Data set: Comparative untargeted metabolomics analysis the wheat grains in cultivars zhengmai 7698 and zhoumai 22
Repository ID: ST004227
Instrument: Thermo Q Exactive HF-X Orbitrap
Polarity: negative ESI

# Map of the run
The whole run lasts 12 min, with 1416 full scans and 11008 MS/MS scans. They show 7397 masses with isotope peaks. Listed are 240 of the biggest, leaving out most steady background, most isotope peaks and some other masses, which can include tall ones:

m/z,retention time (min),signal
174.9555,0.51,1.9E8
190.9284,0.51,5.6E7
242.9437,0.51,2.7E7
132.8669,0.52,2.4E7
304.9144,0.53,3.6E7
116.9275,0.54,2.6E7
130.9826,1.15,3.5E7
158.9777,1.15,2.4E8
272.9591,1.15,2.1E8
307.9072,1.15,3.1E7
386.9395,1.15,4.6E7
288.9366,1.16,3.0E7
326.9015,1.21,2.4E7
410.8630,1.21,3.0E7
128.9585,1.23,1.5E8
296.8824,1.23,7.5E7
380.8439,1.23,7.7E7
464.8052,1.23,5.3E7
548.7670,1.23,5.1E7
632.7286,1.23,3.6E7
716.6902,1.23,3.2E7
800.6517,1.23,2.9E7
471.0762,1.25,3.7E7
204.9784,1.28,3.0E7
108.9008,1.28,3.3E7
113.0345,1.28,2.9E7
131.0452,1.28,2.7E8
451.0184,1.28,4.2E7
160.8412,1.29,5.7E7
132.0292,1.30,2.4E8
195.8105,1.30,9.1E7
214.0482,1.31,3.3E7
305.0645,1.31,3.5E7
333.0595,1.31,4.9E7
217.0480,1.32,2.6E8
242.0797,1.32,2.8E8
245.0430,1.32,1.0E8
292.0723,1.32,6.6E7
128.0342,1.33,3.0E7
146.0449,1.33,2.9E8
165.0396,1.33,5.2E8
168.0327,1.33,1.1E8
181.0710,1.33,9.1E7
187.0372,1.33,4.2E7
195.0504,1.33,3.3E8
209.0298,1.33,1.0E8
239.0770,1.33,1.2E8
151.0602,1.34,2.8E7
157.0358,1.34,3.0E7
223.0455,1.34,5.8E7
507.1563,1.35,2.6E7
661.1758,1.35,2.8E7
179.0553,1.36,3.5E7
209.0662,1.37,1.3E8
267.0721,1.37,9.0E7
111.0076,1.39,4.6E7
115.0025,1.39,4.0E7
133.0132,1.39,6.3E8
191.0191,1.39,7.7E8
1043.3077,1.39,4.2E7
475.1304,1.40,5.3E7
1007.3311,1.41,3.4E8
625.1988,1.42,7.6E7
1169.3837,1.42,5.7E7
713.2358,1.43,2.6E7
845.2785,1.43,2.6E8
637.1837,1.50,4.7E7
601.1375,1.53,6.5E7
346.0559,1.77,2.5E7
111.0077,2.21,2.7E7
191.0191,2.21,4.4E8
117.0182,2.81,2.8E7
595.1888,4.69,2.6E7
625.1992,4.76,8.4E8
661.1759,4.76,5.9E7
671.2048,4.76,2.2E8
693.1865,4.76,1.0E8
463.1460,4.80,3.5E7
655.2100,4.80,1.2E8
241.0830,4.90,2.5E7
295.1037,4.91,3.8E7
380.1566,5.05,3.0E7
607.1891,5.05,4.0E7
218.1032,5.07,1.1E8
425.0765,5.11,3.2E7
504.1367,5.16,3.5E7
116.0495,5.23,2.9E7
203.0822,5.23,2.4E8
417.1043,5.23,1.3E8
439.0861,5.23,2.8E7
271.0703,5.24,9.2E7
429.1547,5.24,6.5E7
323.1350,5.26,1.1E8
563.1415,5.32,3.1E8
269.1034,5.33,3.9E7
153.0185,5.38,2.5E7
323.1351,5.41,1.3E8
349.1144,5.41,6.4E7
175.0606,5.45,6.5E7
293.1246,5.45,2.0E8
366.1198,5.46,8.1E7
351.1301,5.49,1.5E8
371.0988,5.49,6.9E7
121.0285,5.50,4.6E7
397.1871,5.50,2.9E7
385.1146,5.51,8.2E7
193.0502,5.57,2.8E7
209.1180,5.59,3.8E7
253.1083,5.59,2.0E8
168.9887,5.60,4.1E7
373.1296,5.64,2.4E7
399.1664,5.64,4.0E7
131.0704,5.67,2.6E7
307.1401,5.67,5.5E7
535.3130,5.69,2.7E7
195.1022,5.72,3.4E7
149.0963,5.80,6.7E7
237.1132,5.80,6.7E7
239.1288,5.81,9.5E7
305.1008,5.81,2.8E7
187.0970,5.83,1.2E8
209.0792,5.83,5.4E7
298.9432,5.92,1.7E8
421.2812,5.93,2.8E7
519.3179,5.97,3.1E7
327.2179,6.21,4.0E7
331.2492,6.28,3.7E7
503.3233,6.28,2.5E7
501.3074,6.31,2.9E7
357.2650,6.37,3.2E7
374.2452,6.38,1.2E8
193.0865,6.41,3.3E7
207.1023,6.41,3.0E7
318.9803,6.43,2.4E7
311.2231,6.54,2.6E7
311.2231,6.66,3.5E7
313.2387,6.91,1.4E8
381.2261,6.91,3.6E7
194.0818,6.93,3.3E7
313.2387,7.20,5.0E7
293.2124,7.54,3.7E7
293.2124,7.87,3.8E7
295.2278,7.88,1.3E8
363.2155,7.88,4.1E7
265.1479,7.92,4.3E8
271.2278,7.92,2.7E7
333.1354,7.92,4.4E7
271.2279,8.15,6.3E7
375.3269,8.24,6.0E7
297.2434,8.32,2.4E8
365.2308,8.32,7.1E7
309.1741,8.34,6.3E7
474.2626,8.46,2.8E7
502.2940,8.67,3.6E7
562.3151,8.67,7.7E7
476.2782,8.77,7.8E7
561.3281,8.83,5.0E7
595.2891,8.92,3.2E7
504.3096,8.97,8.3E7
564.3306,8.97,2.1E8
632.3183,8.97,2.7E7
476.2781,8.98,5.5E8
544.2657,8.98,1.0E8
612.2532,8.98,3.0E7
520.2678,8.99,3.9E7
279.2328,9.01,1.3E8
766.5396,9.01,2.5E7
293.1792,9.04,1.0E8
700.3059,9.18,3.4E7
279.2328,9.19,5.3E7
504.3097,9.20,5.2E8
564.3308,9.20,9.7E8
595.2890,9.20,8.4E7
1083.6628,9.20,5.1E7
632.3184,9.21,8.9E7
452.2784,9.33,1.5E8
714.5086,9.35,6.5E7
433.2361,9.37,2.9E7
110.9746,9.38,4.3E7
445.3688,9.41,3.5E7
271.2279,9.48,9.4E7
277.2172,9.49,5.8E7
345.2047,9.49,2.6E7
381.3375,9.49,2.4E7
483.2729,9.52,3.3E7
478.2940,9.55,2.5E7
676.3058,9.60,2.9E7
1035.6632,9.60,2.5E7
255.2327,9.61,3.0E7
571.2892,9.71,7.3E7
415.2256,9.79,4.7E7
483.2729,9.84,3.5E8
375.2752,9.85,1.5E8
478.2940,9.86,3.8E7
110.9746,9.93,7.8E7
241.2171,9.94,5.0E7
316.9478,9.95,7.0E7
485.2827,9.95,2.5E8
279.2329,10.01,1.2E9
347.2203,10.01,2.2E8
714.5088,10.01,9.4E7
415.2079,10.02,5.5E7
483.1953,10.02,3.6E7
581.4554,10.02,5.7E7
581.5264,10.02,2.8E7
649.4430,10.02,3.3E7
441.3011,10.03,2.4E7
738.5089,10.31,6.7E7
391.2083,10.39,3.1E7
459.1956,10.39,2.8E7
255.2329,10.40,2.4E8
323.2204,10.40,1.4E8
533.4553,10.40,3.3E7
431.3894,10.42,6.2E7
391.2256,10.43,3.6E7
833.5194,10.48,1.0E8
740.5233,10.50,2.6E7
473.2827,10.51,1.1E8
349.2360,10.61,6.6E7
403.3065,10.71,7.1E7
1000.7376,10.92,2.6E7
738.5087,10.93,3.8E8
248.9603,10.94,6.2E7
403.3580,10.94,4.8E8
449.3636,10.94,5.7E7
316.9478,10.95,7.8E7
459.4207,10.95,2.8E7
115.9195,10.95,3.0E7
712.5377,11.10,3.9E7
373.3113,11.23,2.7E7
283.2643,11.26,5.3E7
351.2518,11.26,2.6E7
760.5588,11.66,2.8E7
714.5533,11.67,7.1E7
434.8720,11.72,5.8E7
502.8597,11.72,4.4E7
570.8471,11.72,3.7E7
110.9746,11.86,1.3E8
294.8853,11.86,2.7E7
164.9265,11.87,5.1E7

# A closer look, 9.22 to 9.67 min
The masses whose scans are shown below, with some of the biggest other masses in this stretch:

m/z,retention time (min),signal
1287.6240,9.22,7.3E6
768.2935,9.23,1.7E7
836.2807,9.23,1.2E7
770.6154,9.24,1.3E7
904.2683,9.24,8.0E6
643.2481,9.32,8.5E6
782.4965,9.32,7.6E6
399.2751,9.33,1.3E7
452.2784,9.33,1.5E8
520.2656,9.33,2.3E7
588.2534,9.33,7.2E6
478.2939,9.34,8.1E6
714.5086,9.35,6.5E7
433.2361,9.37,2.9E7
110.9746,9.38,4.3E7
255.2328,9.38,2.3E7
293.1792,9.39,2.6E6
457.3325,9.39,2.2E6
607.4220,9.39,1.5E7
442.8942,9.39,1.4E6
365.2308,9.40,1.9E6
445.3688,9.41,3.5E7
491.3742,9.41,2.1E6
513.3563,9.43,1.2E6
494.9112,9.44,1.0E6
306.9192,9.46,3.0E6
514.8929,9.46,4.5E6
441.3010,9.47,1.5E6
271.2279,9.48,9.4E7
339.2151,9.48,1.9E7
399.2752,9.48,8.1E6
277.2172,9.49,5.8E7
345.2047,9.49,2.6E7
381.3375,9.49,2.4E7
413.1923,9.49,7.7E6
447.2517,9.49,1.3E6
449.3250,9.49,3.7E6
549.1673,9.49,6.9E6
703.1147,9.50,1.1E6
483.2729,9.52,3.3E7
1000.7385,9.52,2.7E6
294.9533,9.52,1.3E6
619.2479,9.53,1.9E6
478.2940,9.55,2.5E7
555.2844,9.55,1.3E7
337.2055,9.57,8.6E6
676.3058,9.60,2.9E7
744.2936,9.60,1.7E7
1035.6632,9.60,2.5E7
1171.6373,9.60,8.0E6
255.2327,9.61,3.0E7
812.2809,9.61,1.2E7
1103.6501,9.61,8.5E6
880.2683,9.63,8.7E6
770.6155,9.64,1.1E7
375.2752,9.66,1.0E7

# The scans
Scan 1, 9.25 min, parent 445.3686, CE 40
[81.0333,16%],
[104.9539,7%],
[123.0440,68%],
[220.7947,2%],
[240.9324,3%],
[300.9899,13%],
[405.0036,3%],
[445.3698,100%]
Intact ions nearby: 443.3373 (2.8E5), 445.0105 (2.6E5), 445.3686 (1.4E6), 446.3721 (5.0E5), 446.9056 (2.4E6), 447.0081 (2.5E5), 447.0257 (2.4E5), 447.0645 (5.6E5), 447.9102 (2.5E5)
Formula candidates: C29H49O3- 0.79. The first would be C29H50O3 as [M-H]-. Under C29H49O3-: fragment formulas: 123.0440 C7H7O2-, 81.0333 C5H5O-.

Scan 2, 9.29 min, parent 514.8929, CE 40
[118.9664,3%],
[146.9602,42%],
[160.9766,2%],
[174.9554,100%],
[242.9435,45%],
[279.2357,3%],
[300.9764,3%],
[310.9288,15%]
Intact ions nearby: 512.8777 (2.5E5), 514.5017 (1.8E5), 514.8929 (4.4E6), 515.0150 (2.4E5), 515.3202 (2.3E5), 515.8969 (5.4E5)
Reads as inorganic or metal-containing ion. This scan alone may not settle the call. Estimated probability 0.78.

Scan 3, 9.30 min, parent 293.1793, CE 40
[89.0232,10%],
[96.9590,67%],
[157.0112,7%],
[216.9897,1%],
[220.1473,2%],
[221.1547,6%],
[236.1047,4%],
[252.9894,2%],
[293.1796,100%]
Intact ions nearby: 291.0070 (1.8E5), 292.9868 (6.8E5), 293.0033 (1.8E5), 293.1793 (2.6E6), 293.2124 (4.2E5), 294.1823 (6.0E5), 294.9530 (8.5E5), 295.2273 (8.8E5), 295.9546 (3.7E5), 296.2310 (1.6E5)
Formula candidates: C14H29O4S- 0.57. The first would be C14H30O4S as [M-H]-. Under C14H29O4S-: fragments: 96.9590 HO4S-, 89.0232 C3H5O3-.

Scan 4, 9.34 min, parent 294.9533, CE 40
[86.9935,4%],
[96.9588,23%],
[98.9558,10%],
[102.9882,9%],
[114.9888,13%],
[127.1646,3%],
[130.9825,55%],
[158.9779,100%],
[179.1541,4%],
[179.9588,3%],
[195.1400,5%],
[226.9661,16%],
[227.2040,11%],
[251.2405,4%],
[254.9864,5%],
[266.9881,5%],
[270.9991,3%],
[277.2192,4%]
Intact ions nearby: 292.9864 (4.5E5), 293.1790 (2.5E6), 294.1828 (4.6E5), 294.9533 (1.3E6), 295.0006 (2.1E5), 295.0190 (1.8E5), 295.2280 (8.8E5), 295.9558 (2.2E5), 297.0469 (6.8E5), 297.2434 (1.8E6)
Reads as inorganic or metal-containing ion. Estimated probability 0.80.

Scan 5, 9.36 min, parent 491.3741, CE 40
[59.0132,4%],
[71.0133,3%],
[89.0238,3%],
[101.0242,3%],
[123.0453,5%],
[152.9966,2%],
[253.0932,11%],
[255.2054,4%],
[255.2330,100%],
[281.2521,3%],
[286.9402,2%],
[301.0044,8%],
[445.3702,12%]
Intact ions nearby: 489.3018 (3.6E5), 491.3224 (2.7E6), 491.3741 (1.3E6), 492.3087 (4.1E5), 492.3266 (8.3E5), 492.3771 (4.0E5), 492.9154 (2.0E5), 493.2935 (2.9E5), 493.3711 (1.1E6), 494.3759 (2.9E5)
Ion formula probably C30H51O5-. The spectrum may be mixed.

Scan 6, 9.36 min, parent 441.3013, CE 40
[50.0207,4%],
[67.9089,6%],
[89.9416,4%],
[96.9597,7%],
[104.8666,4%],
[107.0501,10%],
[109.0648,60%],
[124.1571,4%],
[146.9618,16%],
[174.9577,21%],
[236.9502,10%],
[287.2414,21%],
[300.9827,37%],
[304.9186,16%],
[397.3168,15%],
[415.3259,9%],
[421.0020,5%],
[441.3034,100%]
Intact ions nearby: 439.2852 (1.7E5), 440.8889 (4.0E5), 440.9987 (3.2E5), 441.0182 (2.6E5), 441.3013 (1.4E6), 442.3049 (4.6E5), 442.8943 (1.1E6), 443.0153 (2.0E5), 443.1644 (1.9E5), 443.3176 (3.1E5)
Unassigned.

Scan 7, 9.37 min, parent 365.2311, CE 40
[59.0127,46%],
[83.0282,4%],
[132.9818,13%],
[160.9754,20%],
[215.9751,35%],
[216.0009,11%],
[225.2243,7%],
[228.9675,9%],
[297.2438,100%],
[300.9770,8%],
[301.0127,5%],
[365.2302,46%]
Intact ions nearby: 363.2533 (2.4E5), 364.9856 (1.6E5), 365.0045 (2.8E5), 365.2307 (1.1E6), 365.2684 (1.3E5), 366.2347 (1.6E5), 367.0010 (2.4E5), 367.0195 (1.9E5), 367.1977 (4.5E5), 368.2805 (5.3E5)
Composition C19H34NaO5-; not identified further. Another ion of the same compound would help confirm this.

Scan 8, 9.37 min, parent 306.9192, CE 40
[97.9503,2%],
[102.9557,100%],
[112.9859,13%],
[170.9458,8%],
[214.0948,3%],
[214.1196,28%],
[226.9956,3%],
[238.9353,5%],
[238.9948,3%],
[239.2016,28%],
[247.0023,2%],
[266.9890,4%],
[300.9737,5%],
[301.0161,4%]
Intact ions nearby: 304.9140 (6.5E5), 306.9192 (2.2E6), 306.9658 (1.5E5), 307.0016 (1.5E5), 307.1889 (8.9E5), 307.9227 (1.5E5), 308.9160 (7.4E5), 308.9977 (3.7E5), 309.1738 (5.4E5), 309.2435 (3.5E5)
Reads as salt cluster ion (C4H4O8ClNa4-). Estimated probability 0.94.

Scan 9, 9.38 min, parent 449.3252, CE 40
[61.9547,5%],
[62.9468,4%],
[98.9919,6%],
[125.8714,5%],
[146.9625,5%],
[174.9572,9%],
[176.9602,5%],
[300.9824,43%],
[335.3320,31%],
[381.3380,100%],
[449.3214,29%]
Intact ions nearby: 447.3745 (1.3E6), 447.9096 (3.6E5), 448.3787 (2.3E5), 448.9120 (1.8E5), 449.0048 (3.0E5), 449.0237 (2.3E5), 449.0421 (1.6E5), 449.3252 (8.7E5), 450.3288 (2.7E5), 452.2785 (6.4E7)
Ion formula probably C25H46NaO5-. Another ion of the same compound would help confirm this. The spectrum may be mixed.

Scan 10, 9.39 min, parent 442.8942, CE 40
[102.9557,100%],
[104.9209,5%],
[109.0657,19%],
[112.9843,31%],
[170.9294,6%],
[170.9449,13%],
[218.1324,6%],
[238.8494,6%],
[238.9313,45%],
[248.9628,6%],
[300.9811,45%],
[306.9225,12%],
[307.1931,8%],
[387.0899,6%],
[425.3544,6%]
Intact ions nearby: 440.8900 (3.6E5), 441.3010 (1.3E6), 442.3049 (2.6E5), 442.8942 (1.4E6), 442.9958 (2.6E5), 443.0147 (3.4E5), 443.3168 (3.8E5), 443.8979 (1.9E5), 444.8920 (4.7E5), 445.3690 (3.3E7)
Reads as inorganic or metal-containing ion. Estimated probability 0.80.

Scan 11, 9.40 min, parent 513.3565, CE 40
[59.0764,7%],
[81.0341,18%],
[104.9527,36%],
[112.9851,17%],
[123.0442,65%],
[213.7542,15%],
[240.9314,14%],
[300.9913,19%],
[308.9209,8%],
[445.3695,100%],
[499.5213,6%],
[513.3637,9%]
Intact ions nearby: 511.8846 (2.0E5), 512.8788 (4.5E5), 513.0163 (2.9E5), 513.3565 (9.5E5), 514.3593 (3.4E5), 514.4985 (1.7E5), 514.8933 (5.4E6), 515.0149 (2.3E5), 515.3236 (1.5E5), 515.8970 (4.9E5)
Comes out with scan 5, and the two masses fit one molecule, C29H50O3, as [M+HCOO]- there and [M-H+HCOONa]- here. The ion is then C30H50NaO5-.

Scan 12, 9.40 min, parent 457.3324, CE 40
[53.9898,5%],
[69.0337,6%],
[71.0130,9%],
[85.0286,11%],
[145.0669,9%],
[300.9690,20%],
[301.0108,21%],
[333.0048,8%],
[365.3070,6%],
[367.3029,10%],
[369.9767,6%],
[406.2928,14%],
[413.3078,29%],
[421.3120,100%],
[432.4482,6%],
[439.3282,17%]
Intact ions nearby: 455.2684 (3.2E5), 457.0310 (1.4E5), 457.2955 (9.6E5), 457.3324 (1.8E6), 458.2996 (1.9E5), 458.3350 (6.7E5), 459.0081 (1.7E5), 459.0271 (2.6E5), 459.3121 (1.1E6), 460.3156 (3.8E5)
No annotation.

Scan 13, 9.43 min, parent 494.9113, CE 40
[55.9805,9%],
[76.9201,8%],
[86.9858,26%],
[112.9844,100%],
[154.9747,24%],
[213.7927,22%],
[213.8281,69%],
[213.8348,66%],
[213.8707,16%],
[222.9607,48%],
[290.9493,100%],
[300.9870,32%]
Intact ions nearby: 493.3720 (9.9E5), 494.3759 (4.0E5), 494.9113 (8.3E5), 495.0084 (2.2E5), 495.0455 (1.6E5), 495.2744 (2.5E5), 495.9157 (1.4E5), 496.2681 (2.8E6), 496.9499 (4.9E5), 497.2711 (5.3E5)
Reads as inorganic or metal-containing ion. Estimated probability 0.80. The spectrum may be mixed.

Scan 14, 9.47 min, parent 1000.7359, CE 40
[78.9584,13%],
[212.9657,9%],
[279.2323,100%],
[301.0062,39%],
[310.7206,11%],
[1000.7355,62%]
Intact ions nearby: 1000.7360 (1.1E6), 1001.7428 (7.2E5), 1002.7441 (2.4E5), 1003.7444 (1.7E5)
Likely formula C59H104NO9P ([M-H]-, ion C59H103NO9P-). Estimated probability 0.72.
Assigned peaks: 78.9584 O3P-; 1000.7355 C59H103NO9P- precursor
Structure candidates for C59H104NO9P [M-H]-, most likely first: CCCCCC=CCC=CCC=CCC=CCCCC(=O)NCCOP(=O)(O)OCC(COC(=O)CCCCCCCCCCCCCCC)OC(=O)CCCCCCCC=CCC=CCCCCC, p=18%; CCCCCC=CCC=CCC=CCCCCC(=O)NCCOP(=O)(O)OCC(COC(=O)CCCCCCCC=CCC=CCCCCC)OC(=O)CCCCCCCC=CCCCCCCCC, p=4%; other, p=78%

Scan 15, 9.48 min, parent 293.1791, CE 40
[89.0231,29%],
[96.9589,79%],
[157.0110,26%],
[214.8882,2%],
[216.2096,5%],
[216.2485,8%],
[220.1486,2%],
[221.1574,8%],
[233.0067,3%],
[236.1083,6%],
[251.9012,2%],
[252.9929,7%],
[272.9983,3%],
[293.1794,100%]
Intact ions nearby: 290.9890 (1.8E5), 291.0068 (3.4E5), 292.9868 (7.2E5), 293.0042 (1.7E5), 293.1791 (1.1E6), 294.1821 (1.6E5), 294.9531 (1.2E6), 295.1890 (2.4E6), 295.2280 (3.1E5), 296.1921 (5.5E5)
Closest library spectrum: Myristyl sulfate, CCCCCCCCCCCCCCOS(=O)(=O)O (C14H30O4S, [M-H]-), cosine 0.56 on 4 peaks; too weak to name it. Formula candidates: C14H29O4S- 0.62. The first would be C14H30O4S as [M-H]-. Under C14H29O4S-: fragment formulas: 221.1574 C11H25O2S-, 96.9589 HO4S-, 89.0231 C3H5O3-.

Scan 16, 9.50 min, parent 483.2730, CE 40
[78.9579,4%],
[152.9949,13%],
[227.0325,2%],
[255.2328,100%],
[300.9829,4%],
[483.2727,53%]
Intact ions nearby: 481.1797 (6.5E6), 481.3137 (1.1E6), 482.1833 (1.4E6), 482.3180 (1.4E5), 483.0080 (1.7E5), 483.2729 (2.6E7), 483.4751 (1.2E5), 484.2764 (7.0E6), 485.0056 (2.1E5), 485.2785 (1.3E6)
lysophosphatidylglycerol; LPG 16:0; C22H45O9P; [M-H]-.
Assigned peaks: 78.9579 O3P-; 152.9949 C3H6O5P-; 483.2727 C22H44O9P- precursor

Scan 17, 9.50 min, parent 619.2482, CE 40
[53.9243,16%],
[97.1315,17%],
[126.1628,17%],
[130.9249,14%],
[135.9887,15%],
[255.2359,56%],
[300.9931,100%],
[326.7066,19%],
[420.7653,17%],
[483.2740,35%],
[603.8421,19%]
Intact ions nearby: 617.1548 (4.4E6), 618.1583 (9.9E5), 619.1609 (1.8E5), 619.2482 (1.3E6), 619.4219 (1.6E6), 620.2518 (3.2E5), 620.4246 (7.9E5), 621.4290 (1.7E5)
Formula candidates: C35H40FN2O3S2- 0.11. The spectrum may be mixed.

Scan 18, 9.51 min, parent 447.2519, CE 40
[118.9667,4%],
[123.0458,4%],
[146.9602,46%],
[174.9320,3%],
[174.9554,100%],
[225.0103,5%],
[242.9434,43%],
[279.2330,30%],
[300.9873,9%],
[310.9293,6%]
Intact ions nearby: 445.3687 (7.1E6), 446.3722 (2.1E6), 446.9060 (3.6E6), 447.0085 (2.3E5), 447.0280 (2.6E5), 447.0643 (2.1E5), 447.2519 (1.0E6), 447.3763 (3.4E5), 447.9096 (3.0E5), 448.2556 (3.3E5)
Likely formula C22H41O7P ([M-H]-, ion C22H40O7P-). Some main peaks are unassigned, so the spectrum may be mixed. The spectrum may be mixed.

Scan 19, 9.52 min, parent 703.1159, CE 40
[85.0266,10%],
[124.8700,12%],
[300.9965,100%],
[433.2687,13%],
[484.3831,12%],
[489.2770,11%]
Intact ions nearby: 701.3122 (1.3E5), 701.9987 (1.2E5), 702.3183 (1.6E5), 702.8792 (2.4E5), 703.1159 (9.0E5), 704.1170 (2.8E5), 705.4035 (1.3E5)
Ion formula probably C31H27O19-. Estimated probability 0.53.

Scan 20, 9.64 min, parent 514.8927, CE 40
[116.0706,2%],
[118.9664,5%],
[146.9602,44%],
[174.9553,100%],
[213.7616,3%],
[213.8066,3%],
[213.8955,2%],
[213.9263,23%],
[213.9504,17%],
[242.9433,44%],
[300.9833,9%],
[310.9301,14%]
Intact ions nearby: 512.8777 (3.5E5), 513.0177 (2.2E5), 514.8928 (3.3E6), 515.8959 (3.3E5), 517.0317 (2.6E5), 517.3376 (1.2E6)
Reads as inorganic or metal-containing ion. This scan alone may not settle the call. Estimated probability 0.78.

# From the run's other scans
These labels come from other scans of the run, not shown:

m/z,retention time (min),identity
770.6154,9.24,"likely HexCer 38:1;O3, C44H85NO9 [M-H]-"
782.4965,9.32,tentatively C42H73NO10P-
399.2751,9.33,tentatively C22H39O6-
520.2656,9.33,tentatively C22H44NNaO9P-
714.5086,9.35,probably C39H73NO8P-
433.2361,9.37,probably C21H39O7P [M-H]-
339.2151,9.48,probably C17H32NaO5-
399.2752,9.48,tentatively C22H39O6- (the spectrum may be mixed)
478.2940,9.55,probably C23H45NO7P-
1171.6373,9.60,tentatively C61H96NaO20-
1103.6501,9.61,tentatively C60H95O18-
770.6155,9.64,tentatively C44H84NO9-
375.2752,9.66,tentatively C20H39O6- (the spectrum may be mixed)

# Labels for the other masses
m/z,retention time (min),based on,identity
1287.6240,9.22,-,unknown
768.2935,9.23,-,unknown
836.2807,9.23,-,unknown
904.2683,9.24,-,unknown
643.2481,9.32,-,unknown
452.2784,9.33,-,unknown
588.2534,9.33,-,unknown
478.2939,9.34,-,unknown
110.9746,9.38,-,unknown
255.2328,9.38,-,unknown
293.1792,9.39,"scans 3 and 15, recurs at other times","unknown (perhaps background, or a peak's tail)"
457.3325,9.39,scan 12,unknown
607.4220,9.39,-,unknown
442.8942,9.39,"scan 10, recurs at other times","probably an inorganic or metal-containing ion (perhaps background, or a peak's tail)"
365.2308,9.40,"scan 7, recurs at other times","probably C19H34NaO5- (perhaps background, or a peak's tail)"
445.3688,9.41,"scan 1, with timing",probably [M-H]- of the molecule that gives 491.3742 (tentatively C29H50O3)
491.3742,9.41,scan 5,"tentatively C30H51O5- (the spectrum may be mixed), which with 445.3688 and 513.3563 fits [M+HCOO]- of C29H50O3"
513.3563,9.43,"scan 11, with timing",probably [M-H+HCOONa]- of the molecule that gives 491.3742 (tentatively C29H50O3)
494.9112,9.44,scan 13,probably an inorganic or metal-containing ion
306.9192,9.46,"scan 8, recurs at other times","probably a salt cluster ion (perhaps background, or a peak's tail)"
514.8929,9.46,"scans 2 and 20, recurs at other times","probably an inorganic or metal-containing ion (perhaps background, or a peak's tail)"
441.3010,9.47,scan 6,unknown
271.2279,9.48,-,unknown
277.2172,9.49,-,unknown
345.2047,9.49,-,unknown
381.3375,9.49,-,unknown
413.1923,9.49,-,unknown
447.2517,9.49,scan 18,probably C22H41O7P [M-H]- (the spectrum may be mixed)
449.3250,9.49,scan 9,tentatively C25H46NaO5- (the spectrum may be mixed)
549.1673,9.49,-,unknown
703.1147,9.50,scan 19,tentatively C31H27O19-
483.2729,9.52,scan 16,"LPG 16:0, C22H45O9P [M-H]-"
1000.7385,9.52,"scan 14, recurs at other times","probably C59H104NO9P [M-H]- (perhaps background, or a peak's tail)"
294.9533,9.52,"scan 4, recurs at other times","probably an inorganic or metal-containing ion (perhaps background, or a peak's tail)"
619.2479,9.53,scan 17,unknown
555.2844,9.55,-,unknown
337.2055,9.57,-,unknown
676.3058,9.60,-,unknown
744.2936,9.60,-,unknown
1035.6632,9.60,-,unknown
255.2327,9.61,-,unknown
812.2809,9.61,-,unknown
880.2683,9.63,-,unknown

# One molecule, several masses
- At 9.41 min, 3 masses probably come from one molecule, C29H50O3: 491.3742 [M+HCOO]-, 445.3688 [M-H]- and 513.3563 [M-H+HCOONa]-.